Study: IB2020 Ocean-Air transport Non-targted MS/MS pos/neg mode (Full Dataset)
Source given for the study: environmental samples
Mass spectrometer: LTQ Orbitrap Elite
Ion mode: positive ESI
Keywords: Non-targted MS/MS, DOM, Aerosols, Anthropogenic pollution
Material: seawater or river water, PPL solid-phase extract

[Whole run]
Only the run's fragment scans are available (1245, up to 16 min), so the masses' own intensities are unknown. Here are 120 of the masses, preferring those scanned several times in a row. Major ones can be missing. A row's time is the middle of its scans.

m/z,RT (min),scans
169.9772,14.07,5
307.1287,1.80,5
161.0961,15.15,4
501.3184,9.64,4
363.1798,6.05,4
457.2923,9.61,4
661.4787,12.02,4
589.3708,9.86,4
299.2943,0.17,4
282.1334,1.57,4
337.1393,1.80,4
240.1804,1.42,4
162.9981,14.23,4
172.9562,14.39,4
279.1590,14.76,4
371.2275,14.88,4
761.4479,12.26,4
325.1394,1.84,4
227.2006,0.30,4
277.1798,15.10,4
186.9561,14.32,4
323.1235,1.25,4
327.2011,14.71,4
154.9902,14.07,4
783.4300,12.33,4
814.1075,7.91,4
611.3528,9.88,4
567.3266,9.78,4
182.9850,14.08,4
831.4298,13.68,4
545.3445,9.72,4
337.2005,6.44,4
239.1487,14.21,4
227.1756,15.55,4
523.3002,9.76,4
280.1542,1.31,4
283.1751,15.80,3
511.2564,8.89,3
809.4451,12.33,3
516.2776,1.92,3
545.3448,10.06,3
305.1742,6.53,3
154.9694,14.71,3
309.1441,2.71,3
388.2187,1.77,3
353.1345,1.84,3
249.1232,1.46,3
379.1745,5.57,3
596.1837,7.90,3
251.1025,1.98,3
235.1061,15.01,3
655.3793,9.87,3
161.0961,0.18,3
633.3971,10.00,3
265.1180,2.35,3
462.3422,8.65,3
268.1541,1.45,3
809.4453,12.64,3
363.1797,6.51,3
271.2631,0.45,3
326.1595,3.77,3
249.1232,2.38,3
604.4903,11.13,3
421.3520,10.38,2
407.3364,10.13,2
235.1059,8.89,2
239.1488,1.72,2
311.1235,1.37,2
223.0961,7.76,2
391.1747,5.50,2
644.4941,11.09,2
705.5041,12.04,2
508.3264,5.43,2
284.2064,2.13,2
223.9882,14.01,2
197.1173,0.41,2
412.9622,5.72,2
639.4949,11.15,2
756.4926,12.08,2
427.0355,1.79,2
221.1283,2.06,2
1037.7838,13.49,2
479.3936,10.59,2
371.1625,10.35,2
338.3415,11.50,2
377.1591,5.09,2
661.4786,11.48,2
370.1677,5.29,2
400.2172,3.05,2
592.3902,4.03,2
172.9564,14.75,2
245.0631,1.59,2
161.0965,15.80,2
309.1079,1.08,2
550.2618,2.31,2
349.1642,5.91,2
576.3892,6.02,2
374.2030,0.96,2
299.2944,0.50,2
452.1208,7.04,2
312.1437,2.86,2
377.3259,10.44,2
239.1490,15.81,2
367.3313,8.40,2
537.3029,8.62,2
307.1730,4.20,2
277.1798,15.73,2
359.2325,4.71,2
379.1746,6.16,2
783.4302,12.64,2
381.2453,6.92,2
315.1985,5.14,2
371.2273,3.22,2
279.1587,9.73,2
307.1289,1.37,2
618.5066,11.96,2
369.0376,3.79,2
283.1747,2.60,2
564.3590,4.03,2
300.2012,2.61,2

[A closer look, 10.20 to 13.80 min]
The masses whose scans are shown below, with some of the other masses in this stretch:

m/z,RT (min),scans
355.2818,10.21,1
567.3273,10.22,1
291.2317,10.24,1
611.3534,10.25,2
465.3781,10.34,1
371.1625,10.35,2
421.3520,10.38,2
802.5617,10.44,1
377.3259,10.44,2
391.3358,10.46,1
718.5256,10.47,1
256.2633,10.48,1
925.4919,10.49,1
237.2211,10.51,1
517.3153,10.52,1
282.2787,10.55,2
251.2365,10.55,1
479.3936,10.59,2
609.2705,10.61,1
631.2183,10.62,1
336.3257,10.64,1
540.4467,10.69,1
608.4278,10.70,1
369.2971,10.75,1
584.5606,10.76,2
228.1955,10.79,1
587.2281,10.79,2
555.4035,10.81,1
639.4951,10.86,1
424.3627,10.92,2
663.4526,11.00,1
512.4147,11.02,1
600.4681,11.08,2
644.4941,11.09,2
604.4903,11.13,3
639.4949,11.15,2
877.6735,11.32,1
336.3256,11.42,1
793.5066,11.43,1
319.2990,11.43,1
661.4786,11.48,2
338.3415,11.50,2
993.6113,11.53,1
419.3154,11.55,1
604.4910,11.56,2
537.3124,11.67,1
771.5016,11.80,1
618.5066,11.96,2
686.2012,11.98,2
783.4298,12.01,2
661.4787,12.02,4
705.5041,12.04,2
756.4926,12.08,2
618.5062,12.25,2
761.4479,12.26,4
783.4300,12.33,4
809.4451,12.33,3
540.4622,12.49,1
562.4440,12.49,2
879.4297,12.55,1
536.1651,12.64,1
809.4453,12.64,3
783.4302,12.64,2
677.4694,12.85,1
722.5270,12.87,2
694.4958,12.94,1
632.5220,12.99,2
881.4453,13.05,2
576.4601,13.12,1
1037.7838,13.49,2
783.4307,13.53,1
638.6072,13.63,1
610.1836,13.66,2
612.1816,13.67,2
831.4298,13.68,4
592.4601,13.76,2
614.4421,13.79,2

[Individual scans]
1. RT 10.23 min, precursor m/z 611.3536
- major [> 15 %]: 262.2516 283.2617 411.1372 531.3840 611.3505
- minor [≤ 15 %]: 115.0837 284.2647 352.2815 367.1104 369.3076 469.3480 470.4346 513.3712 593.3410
Ion formula probably C34H52NaO8+. A better scan would help confirm this.

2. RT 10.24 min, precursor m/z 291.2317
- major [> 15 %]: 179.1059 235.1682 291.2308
Likely formula C19H30O2 ([M+H]+, ion C19H31O2+).
Chance of each structure for C19H30O2 [M+H]+:
1-(3,5-ditert-butyl-4-hydroxyphenyl)pentan-1-one, CCCCC(=O)c1cc(C(C)(C)C)c(O)c(C(C)(C)C)c1, p=10%
other, p=90%
Peak formulas, by exact mass:
m/z 179.1059 C11H15O2+ (C8H16 lost)
m/z 235.1682 C15H23O2+ (C4H8 lost)
m/z 291.2308 C19H31O2+ precursor

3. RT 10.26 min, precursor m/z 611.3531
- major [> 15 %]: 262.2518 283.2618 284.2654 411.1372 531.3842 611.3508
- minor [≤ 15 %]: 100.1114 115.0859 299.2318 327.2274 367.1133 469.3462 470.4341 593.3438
Precursor loses HPO3 to 531.3842. Fragments with one fitting formula: 115.0859 C5H11N2O+, 100.1114 C6H14N+.

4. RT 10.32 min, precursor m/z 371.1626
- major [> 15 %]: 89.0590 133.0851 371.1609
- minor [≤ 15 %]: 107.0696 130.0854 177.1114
Likely siloxane background ion. A better scan would help confirm this.

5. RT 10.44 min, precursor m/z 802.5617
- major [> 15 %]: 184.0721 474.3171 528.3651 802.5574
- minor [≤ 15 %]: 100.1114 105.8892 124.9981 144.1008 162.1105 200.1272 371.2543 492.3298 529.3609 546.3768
Fragments with one fitting formula: 144.1008 C7H14NO2+, 100.1114 C6H14N+.

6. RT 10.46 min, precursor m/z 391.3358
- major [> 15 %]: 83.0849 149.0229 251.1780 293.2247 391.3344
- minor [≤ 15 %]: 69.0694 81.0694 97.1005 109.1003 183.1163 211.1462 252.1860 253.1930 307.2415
The ion is C29H43+. Class: Steroids and steroid derivatives.
Chance of each structure for C29H46O2 [M+H-2H2O]+:
CCC(C=CC(C)C1CC=C2C3=C(CCC21C)C1(C)CCC(O)CC1(O)CC3)C(C)C, p=10%
other, p=90%
Peak formulas, by exact mass:
m/z 69.0694 C5H9+
m/z 81.0694 C6H9+
m/z 83.0849 C6H11+
m/z 97.1005 C7H13+
m/z 109.1003 C8H13+
m/z 183.1163 C14H15+
m/z 211.1462 C16H19+ (C13H24 lost)
m/z 251.1780 C19H23+ (C10H20 lost)
m/z 252.1860 C19H24+•
m/z 253.1930 C19H25+ (C10H18 lost)
m/z 293.2247 C22H29+ (C7H14 lost)
m/z 307.2415 C23H31+ (C6H12 lost)
m/z 391.3344 C29H43+ precursor

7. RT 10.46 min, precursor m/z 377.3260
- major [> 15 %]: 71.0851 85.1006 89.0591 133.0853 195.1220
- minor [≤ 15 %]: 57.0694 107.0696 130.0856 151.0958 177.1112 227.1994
Tentatively 2-[2-[2-(2-tridecoxyethoxy)ethoxy]ethoxy]ethanol, CCCCCCCCCCCCCOCCOCCOCCOCCO or a related isomer (C21H44O5, [M+H]+). Class: Organooxygen compounds.
Peak formulas, by exact mass:
m/z 57.0694 C4H9+
m/z 71.0851 C5H11+
m/z 85.1006 C6H13+
m/z 107.0696 C4H11O3+
m/z 151.0958 C6H15O4+
m/z 195.1220 C8H19O5+ (C13H26 lost)

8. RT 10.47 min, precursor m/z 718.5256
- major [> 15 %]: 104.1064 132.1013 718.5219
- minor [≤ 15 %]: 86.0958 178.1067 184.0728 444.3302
Ion formula probably C42H72NO8+.
Peak formulas, by exact mass:
m/z 86.0958 C5H12N+
m/z 104.1064 C5H14NO+
m/z 132.1013 C6H14NO2+
m/z 178.1067 C7H16NO4+
m/z 444.3302 C24H46NO6+
m/z 718.5219 C42H72NO8+ precursor

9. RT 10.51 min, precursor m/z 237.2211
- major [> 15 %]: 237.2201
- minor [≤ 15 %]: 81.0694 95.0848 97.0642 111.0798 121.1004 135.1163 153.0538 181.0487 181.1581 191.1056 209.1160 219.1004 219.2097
The ion is C16H29O+. May be an in-source fragment.
Peak formulas, by exact mass:
m/z 81.0694 C6H9+ (C10H20O lost)
m/z 95.0848 C7H11+ (C9H18O lost)
m/z 97.0642 C6H9O+ (C10H20 lost)
m/z 111.0798 C7H11O+ (C9H18 lost)
m/z 121.1004 C9H13+ (C7H16O lost)
m/z 135.1163 C10H15+ (C6H14O lost)
m/z 181.1581 C12H21O+ (C4H8 lost)
m/z 219.2097 C16H27+ (H2O lost)
m/z 237.2201 C16H29O+ precursor

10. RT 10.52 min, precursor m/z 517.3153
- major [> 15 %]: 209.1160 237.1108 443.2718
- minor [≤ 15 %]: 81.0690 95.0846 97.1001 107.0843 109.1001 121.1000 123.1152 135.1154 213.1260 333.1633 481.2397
The ion is C30H45O7+.
Peak formulas, by exact mass:
m/z 81.0690 C6H9+
m/z 95.0846 C7H11+
m/z 97.1001 C7H13+
m/z 107.0843 C8H11+
m/z 109.1001 C8H13+
m/z 121.1000 C9H13+
m/z 135.1154 C10H15+
m/z 209.1160 C12H17O3+
m/z 213.1260 C15H17O+
m/z 237.1108 C13H17O4+

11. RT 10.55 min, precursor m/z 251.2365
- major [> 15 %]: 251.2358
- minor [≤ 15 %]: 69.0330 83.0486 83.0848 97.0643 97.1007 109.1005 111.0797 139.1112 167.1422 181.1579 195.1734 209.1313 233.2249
The ion is C17H31O+.
Peak formulas, by exact mass:
m/z 69.0330 C4H5O+ (C13H26 lost)
m/z 83.0486 C5H7O+ (C12H24 lost)
m/z 83.0848 C6H11+ (C11H20O lost)
m/z 97.0643 C6H9O+ (C11H22 lost)
m/z 97.1007 C7H13+ (C10H18O lost)
m/z 109.1005 C8H13+ (C9H18O lost)
m/z 111.0797 C7H11O+ (C10H20 lost)
m/z 139.1112 C9H15O+ (C8H16 lost)
m/z 167.1422 C11H19O+ (C6H12 lost)
m/z 181.1579 C12H21O+ (C5H10 lost)
m/z 195.1734 C13H23O+ (C4H8 lost)
m/z 233.2249 C17H29+ (H2O lost)
m/z 251.2358 C17H31O+ precursor

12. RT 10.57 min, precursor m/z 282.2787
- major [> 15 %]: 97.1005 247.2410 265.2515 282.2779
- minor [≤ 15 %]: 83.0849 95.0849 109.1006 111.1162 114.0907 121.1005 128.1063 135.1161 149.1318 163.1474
Tentatively the lipid FA 18:1 amide (C18H35NO, [M+H]+).
Peak formulas, by exact mass:
m/z 83.0849 C6H11+ (C12H25NO lost)
m/z 95.0849 C7H11+ (C11H25NO lost)
m/z 97.1005 C7H13+ (C11H23NO lost)
m/z 109.1006 C8H13+ (C10H23NO lost)
m/z 111.1162 C8H15+ (C10H21NO lost)
m/z 114.0907 C6H12NO+ (C12H24 lost)
m/z 121.1005 C9H13+
m/z 128.1063 C7H14NO+ (C11H22 lost)
m/z 135.1161 C10H15+
m/z 149.1318 C11H17+
m/z 247.2410 C18H31+ (H2O + NH3 lost)
m/z 265.2515 C18H33O+ (NH3 lost)
m/z 282.2779 C18H36NO+ precursor

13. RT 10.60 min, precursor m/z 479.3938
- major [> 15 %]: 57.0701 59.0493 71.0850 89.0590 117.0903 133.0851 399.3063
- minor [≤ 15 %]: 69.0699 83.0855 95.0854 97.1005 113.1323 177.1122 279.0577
Likely formula C26H54O7 ([M+H]+, ion C26H55O7+).
Peak formulas, by exact mass:
m/z 57.0701 C4H9+
m/z 59.0493 C3H7O+
m/z 69.0699 C5H9+
m/z 71.0850 C5H11+
m/z 83.0855 C6H11+
m/z 95.0854 C7H11+
m/z 97.1005 C7H13+
m/z 113.1323 C8H17+
m/z 117.0903 C6H13O2+

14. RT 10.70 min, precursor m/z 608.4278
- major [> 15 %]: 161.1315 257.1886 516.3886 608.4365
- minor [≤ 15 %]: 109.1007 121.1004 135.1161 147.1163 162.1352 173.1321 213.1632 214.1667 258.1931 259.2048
Level 3: PE 26:0 | C31H62NO8P | [M+H]+. Sum composition; the individual chains are not resolved.
Peak formulas, by exact mass:
m/z 109.1007 C8H13+
m/z 121.1004 C9H13+
m/z 135.1161 C10H15+
m/z 147.1163 C11H15+
m/z 161.1315 C12H17+
m/z 173.1321 C13H17+
m/z 213.1632 C16H21+
m/z 257.1886 C18H25O+
m/z 259.2048 C18H27O+

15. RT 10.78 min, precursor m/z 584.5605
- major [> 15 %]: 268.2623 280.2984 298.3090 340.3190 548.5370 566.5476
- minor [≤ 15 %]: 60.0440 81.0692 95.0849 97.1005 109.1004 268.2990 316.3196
Likely formula C36H73NO4 ([M+H]+, ion C36H74NO4+). Class: Sphingolipids.
Peak formulas, by exact mass:
m/z 60.0440 C2H6NO+
m/z 81.0692 C6H9+
m/z 95.0849 C7H11+
m/z 97.1005 C7H13+
m/z 109.1004 C8H13+
m/z 268.2623 C17H34NO+
m/z 268.2990 C18H38N+
m/z 280.2984 C19H38N+
m/z 298.3090 C19H40NO+
m/z 316.3196 C19H42NO2+
m/z 340.3190 C21H42NO2+
m/z 548.5370 C36H70NO2+ (2 H2O lost)
m/z 566.5476 C36H72NO3+ (H2O lost)

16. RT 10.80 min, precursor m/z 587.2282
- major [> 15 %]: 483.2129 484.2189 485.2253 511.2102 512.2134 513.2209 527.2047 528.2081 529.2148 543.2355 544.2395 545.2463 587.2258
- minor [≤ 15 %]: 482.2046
Ion formula probably C35H31N4O5+. A better scan would help confirm this.

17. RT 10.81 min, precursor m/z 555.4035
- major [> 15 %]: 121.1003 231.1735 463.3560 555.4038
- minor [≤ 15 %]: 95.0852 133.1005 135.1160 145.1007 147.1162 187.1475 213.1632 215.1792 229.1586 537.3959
The ion is C35H55O5+.
Peak formulas, by exact mass:
m/z 95.0852 C7H11+
m/z 121.1003 C9H13+
m/z 133.1005 C10H13+
m/z 135.1160 C10H15+
m/z 145.1007 C11H13+
m/z 147.1162 C11H15+
m/z 187.1475 C14H19+
m/z 213.1632 C16H21+
m/z 215.1792 C16H23+
m/z 229.1586 C16H21O+
m/z 231.1735 C16H23O+
m/z 463.3560 C32H47O2+ (C3H8O3 lost)
m/z 555.4038 C35H55O5+ precursor

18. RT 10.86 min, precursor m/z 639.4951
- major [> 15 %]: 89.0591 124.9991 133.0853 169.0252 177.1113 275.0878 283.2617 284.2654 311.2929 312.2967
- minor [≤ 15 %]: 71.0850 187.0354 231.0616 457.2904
Likely formula C34H71O8P ([M+H]+, ion C34H72O8P+). Class: Organic phosphoric acids and derivatives.
Peak formulas, by exact mass:
m/z 71.0850 C5H11+
m/z 124.9991 C2H6O4P+
m/z 169.0252 C4H10O5P+
m/z 187.0354 C4H12O6P+
m/z 231.0616 C6H16O7P+
m/z 275.0878 C8H20O8P+
m/z 283.2617 C18H35O2+
m/z 311.2929 C20H39O2+
m/z 457.2904 C21H46O8P+ (C13H26 lost)

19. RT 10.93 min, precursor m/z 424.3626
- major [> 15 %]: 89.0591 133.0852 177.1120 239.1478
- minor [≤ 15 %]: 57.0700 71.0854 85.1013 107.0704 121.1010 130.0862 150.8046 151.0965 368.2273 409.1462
[M+NH4]+ of C22H46O6; probably Laureth-5, CCCCCCCCCCCCOCCOCCOCCOCCOCCO or a near isomer. Class: Organooxygen compounds.
Chance of each structure for C22H46O6 [M+NH4]+:
Laureth-5, CCCCCCCCCCCCOCCOCCOCCOCCOCCO, p=47%
CCCCCCCCCCC(C)OCCOCCOCCOCCOCCO, p=17%
CCCCCCCCCC(CC)OCCOCCOCCOCCOCCO, p=9%
CCCCCCCC(CCCC)OCCOCCOCCOCCOCCO, p=4%
other, p=23%
Peak formulas, by exact mass:
m/z 57.0700 C4H9+
m/z 71.0854 C5H11+
m/z 85.1013 C6H13+
m/z 107.0704 C4H11O3+
m/z 121.1010 C9H13+
m/z 151.0965 C6H15O4+
m/z 239.1478 C10H23O6+ (C12H27N lost)

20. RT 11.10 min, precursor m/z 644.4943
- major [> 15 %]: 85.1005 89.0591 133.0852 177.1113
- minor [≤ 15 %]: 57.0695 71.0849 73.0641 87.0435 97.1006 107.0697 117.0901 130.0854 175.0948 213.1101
Tentatively CCCCCCCCCCCCOCCOCCOCCOCCOCCOCCOCCOCCOCCOCCO or a related isomer (C32H66O11, [M+NH4]+). Class: Organooxygen compounds.
Peak formulas, by exact mass:
m/z 57.0695 C4H9+
m/z 71.0849 C5H11+
m/z 73.0641 C4H9O+
m/z 85.1005 C6H13+
m/z 87.0435 C4H7O2+
m/z 89.0591 C4H9O2+
m/z 97.1006 C7H13+
m/z 107.0697 C4H11O3+
m/z 117.0901 C6H13O2+
m/z 133.0852 C6H13O3+
m/z 175.0948 C8H15O4+
m/z 177.1113 C8H17O4+

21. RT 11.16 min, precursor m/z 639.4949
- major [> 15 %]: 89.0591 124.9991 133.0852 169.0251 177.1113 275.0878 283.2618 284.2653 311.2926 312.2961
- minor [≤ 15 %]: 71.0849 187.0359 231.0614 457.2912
Likely formula C34H71O8P ([M+H]+, ion C34H72O8P+).
Peak formulas, by exact mass:
m/z 71.0849 C5H11+
m/z 124.9991 C2H6O4P+
m/z 169.0251 C4H10O5P+
m/z 187.0359 C4H12O6P+
m/z 231.0614 C6H16O7P+
m/z 275.0878 C8H20O8P+
m/z 283.2618 C18H35O2+
m/z 311.2926 C20H39O2+
m/z 457.2912 C21H46O8P+ (C13H26 lost)

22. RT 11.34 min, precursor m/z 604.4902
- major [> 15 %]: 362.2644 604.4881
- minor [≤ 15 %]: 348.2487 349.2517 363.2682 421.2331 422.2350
Likely formula C35H67NO5 ([M+Na]+, ion C35H67NNaO5+). Class: Carboxylic acids and derivatives.
Chance of each structure for C35H67NO5 [M+Na]+:
2-(9-pentadecanoyloxyoctadecanoylamino)acetic acid, CCCCCCCCCCCCCCC(=O)OC(CCCCCCCCC)CCCCCCCC(=O)NCC(=O)O, p=18%
CCCCCCCCCCCCCCCC(CC(=O)NCC(=O)O)OC(=O)CCCCCCCCCCCC(C)C (in silico), p=3%
COC(=O)CNC(=O)CC(CCCCCCCCCCCC(C)C)OC(=O)CCCCCCCCCCCC(C)C (in silico), p=3%
CC(C)CCCCCCCCCCCCC(CC(=O)NCC(=O)O)OC(=O)CCCCCCCCCCCC(C)C (in silico), p=3%
other, p=73%
Peak formulas, by exact mass:
m/z 348.2487 C19H35NNaO3+
m/z 362.2644 C20H37NNaO3+
m/z 604.4881 C35H67NNaO5+ precursor

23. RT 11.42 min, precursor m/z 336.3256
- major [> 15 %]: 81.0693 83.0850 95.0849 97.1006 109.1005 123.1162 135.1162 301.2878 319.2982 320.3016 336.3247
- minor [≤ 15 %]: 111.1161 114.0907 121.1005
Tentatively the lipid FA 22:2 amide (C22H41NO, [M+H]+).
Peak formulas, by exact mass:
m/z 81.0693 C6H9+
m/z 83.0850 C6H11+
m/z 95.0849 C7H11+
m/z 97.1006 C7H13+
m/z 109.1005 C8H13+
m/z 111.1161 C8H15+
m/z 114.0907 C6H12NO+
m/z 121.1005 C9H13+
m/z 123.1162 C9H15+
m/z 135.1162 C10H15+
m/z 301.2878 C22H37+ (H2O + NH3 lost)
m/z 319.2982 C22H39O+ (NH3 lost)
m/z 336.3247 C22H42NO+ precursor

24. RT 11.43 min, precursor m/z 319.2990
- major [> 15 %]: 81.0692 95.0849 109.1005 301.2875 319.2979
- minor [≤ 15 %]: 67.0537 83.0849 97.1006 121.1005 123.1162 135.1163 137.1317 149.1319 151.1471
Elutes with scan 23, and together they fit one molecule, C22H41NO, as [M+H]+ there and [M+H-NH3]+ here. That would make the ion C22H39O+.
Peak formulas, by exact mass:
m/z 67.0537 C5H7+
m/z 81.0692 C6H9+
m/z 83.0849 C6H11+
m/z 95.0849 C7H11+
m/z 97.1006 C7H13+
m/z 109.1005 C8H13+
m/z 121.1005 C9H13+ (C13H26O lost)
m/z 123.1162 C9H15+ (C13H24O lost)
m/z 135.1163 C10H15+ (C12H24O lost)
m/z 137.1317 C10H17+ (C12H22O lost)
m/z 149.1319 C11H17+ (C11H22O lost)
m/z 151.1471 C11H19+ (C11H20O lost)
m/z 301.2875 C22H37+ (H2O lost)
m/z 319.2979 C22H39O+ precursor

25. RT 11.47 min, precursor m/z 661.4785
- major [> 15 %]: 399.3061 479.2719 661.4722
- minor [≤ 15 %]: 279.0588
Likely formula C34H71O8P ([M+Na]+, ion C34H71NaO8P+). Another ion of the same compound would help confirm this.
Peak formulas, by exact mass:
m/z 279.0588 C8H17NaO7P+
m/z 399.3061 C21H44NaO5+
m/z 479.2719 C21H45NaO8P+ (C13H26 lost)
m/z 661.4722 C34H71NaO8P+ precursor

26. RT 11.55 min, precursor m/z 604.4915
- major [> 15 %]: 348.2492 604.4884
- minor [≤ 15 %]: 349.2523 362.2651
Likely formula C35H67NO5 ([M+Na]+, ion C35H67NNaO5+). Class: Carboxylic acids and derivatives. A better scan would help confirm this.
Chance of each structure for C35H67NO5 [M+Na]+:
2-(9-pentadecanoyloxyoctadecanoylamino)acetic acid, CCCCCCCCCCCCCCC(=O)OC(CCCCCCCCC)CCCCCCCC(=O)NCC(=O)O, p=17%
CCCCCCCCCCCCCCCC(CC(=O)NCC(=O)O)OC(=O)CCCCCCCCCCCC(C)C (in silico), p=3%
COC(=O)CNC(=O)CC(CCCCCCCCCCCC(C)C)OC(=O)CCCCCCCCCCCC(C)C (in silico), p=3%
other, p=77%
Peak formulas, by exact mass:
m/z 348.2492 C19H35NNaO3+
m/z 362.2651 C20H37NNaO3+
m/z 604.4884 C35H67NNaO5+ precursor

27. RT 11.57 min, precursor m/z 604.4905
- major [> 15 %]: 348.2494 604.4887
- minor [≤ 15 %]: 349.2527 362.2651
Likely formula C35H67NO5 ([M+Na]+, ion C35H67NNaO5+). Class: Carboxylic acids and derivatives. A better scan would help confirm this.
Chance of each structure for C35H67NO5 [M+Na]+:
2-(9-pentadecanoyloxyoctadecanoylamino)acetic acid, CCCCCCCCCCCCCCC(=O)OC(CCCCCCCCC)CCCCCCCC(=O)NCC(=O)O, p=17%
CCCCCCCCCCCCCCCC(CC(=O)NCC(=O)O)OC(=O)CCCCCCCCCCCC(C)C (in silico), p=3%
COC(=O)CNC(=O)CC(CCCCCCCCCCCC(C)C)OC(=O)CCCCCCCCCCCC(C)C (in silico), p=3%
other, p=77%
Peak formulas, by exact mass:
m/z 348.2494 C19H35NNaO3+
m/z 362.2651 C20H37NNaO3+
m/z 604.4887 C35H67NNaO5+ precursor

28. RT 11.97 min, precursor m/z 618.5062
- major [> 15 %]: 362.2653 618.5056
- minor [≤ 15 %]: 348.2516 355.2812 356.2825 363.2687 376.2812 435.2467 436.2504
Likely formula C36H69NO5 ([M+Na]+, ion C36H69NNaO5+). Class: Carboxylic acids and derivatives.
Chance of each structure for C36H69NO5 [M+Na]+:
2-(3-hexadecanoyloxyoctadecanoylamino)acetic acid, CCCCCCCCCCCCCCCC(=O)OC(CCCCCCCCCCCCCCC)CC(=O)NCC(=O)O, p=24%
2-(9-hexadecanoyloxyoctadecanoylamino)acetic acid, CCCCCCCCCCCCCCCC(=O)OC(CCCCCCCCC)CCCCCCCC(=O)NCC(=O)O, p=15%
other, p=61%
Peak formulas, by exact mass:
m/z 355.2812 C19H40NaO4+
m/z 362.2653 C20H37NNaO3+
m/z 376.2812 C21H39NNaO3+
m/z 618.5056 C36H69NNaO5+ precursor

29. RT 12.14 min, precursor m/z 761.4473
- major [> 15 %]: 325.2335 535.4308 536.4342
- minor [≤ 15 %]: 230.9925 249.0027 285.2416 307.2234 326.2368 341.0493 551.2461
Tentatively the lipid SQDG 28:0 (C37H70O12S, [M+Na]+).
Peak formulas, by exact mass:
m/z 230.9925 C6H8NaO6S+
m/z 285.2416 C17H33O3+
m/z 307.2234 C17H32NaO3+
m/z 325.2335 C17H34NaO4+
m/z 535.4308 C31H60NaO5+
m/z 551.2461 C23H44NaO11S+

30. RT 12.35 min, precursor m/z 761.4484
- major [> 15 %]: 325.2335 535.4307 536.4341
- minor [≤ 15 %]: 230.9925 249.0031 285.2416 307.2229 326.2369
Tentatively the lipid SQDG 28:0 (C37H70O12S, [M+Na]+).
Peak formulas, by exact mass:
m/z 230.9925 C6H8NaO6S+
m/z 249.0031 C6H10NaO7S+
m/z 285.2416 C17H33O3+
m/z 307.2229 C17H32NaO3+
m/z 325.2335 C17H34NaO4+
m/z 535.4307 C31H60NaO5+

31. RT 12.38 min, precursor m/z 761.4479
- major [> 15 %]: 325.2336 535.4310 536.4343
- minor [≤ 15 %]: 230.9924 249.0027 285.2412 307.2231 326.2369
Tentatively the lipid SQDG 28:0 (C37H70O12S, [M+Na]+).
Peak formulas, by exact mass:
m/z 230.9924 C6H8NaO6S+
m/z 285.2412 C17H33O3+
m/z 307.2231 C17H32NaO3+
m/z 325.2336 C17H34NaO4+
m/z 535.4310 C31H60NaO5+

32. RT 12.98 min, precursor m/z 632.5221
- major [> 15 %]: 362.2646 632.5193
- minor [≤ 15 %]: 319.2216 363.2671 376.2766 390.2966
Likely formula C37H71NO5 ([M+Na]+, ion C37H71NNaO5+). Class: Carboxylic acids and derivatives.
Chance of each structure for C37H71NO5 [M+Na]+:
2-(9-heptadecanoyloxyoctadecanoylamino)acetic acid, CCCCCCCCCCCCCCCCC(=O)OC(CCCCCCCCC)CCCCCCCC(=O)NCC(=O)O, p=46%
CC(C)CCCCCCCCCCCCCC(=O)OC(CCCCCCCCCCCCC(C)C)CC(=O)NCC(=O)O (in silico), p=4%
other, p=50%
Peak formulas, by exact mass:
m/z 362.2646 C20H37NNaO3+
m/z 390.2966 C22H41NNaO3+
m/z 632.5193 C37H71NNaO5+ precursor

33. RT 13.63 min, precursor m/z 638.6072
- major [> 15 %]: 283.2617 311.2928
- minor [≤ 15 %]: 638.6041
The ion is C40H80NO4+.
Peak formulas, by exact mass:
m/z 283.2617 C18H35O2+
m/z 311.2928 C20H39O2+
m/z 638.6041 C40H80NO4+ precursor

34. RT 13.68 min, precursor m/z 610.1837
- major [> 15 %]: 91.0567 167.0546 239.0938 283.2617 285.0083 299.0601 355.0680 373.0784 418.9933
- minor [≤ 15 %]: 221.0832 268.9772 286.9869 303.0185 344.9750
Likely siloxane background ion.

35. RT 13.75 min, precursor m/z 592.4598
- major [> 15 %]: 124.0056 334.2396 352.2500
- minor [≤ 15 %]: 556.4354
Likely formula C32H65NO6S ([M+H]+, ion C32H66NO6S+).
Chance of each structure for C32H65NO6S [M+H]+:
CC(C)CCCCCCCCCCCC(O)C(CS(=O)(=O)O)NC(=O)C(O)CCCCCCCCCCC(C)C, p=23%
CCCCCCCCCCCCCCC(O)C(CS(=O)(=O)O)NC(=O)C(O)CCCCCCCCCCCCC, p=3%
other, p=74%
Peak formulas, by exact mass:
m/z 124.0056 C2H6NO3S+
m/z 334.2396 C17H36NO3S+
m/z 352.2500 C17H38NO4S+
m/z 556.4354 C32H62NO4S+ (2 H2O lost)

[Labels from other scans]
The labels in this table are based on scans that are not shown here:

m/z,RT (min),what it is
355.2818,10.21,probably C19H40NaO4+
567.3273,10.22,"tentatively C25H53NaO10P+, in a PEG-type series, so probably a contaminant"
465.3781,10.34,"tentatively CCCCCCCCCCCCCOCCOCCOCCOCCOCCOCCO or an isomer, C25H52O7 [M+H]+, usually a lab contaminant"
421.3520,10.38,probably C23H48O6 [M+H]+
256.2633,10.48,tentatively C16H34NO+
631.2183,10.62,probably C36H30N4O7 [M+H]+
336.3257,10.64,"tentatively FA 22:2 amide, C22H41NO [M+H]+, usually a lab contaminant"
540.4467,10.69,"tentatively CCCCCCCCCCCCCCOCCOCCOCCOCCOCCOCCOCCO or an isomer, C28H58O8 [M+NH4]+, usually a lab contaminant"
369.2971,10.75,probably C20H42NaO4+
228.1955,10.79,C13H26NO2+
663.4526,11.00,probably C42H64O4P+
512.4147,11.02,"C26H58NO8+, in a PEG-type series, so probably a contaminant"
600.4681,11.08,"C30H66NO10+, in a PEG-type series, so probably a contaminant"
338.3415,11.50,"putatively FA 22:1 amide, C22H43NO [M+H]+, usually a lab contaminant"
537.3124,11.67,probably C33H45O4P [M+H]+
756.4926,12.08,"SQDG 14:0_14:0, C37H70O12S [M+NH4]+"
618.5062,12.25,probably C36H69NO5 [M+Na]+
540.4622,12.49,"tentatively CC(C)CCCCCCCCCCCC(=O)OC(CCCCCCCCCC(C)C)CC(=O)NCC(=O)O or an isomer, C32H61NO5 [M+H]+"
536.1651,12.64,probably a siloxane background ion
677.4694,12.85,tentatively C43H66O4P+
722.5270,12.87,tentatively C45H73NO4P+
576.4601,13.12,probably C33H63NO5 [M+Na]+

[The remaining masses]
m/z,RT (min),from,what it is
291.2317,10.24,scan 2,probably C19H30O2 [M+H]+
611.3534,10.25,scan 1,"tentatively C34H52NaO8+, in a PEG-type series, so probably a contaminant"
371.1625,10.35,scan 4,probably a siloxane background ion
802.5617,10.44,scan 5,unlabelled
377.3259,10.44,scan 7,"tentatively 2-[2-[2-(2-tridecoxyethoxy)ethoxy]ethoxy]ethanol or an isomer, C21H44O5 [M+H]+, usually a lab contaminant"
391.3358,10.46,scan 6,C29H43+
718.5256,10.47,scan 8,tentatively C42H72NO8+
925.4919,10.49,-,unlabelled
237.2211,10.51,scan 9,C16H29O+
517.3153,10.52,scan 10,C30H45O7+
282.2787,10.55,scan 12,"tentatively FA 18:1 amide, C18H35NO [M+H]+, usually a lab contaminant"
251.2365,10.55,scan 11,C17H31O+
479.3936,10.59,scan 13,probably C26H54O7 [M+H]+
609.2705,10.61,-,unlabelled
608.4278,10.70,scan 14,"PE 26:0, C31H62NO8P [M+H]+"
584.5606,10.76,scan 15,probably C36H73NO4 [M+H]+
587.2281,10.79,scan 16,tentatively C35H31N4O5+
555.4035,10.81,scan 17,C35H55O5+
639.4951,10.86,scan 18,probably C34H71O8P [M+H]+
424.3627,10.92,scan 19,"likely Laureth-5 or an isomer, C22H46O6 [M+NH4]+, usually a lab contaminant"
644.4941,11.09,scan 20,"tentatively CCCCCCCCCCCCOCCOCCOCCOCCOCCOCCOCCOCCOCCOCCO or an isomer, C32H66O11 [M+NH4]+, usually a lab contaminant"
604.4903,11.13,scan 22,probably C35H67NO5 [M+Na]+
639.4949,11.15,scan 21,probably C34H71O8P [M+H]+
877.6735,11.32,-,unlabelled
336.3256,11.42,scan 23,"tentatively FA 22:2 amide, C22H41NO [M+H]+, usually a lab contaminant"
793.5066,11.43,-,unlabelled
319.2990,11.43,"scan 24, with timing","probably [M+H-NH3]+ of the molecule that gives 336.3256 (tentatively FA 22:2 amide), usually a lab contaminant"
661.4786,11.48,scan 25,probably C34H71O8P [M+Na]+
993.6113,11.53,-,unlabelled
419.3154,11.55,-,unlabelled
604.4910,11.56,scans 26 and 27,probably C35H67NO5 [M+Na]+
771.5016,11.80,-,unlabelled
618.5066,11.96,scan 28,probably C36H69NO5 [M+Na]+
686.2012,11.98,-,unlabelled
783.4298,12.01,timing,probably [M+2Na-H]+ of the molecule that gives 756.4926 (SQDG 14:0_14:0)
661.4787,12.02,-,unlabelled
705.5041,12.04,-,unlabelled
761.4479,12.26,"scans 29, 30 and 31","tentatively SQDG 28:0, C37H70O12S [M+Na]+"
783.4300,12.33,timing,probably [M+2Na-H]+ of the molecule that gives 761.4479 (tentatively SQDG 28:0)
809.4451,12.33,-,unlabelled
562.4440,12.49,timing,probably [M+Na]+ of the molecule that gives 540.4622 (C32H61NO5)
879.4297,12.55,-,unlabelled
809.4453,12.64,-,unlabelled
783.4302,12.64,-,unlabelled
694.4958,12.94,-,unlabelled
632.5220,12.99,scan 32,probably C37H71NO5 [M+Na]+
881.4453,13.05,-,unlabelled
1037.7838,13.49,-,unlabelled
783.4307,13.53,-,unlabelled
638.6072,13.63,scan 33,C40H80NO4+
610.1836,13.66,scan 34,probably a siloxane background ion
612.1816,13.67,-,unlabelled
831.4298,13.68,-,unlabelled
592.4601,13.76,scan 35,probably C32H65NO6S [M+H]+
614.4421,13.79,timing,probably [M+Na]+ of the molecule that gives 592.4601 (C32H65NO6S)

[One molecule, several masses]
- At 11.42 min, 2 masses probably come from one molecule, tentatively FA 22:2 amide (C22H41NO), usually a lab contaminant: 336.3256 [M+H]+ and 319.2990 [M+H-NH3]+.
- At 12.08 min, 2 masses probably come from one molecule, SQDG 14:0_14:0 (C37H70O12S): 756.4926 [M+NH4]+ and 783.4298 [M+2Na-H]+.
- At 12.26 min, 2 masses probably come from one molecule, tentatively SQDG 28:0 (C37H70O12S): 761.4479 [M+Na]+ and 783.4300 [M+2Na-H]+.
- At 12.49 min, 2 masses probably come from one molecule, tentatively CC(C)CCCCCCCCCCCC(=O)OC(CCCCCCCCCC(C)C)CC(=O)NCC(=O)O or an isomer (C32H61NO5): 540.4622 [M+H]+ and 562.4440 [M+Na]+.
- At 13.76 min, 2 masses probably come from one molecule, C32H65NO6S: 592.4601 [M+H]+ and 614.4421 [M+Na]+.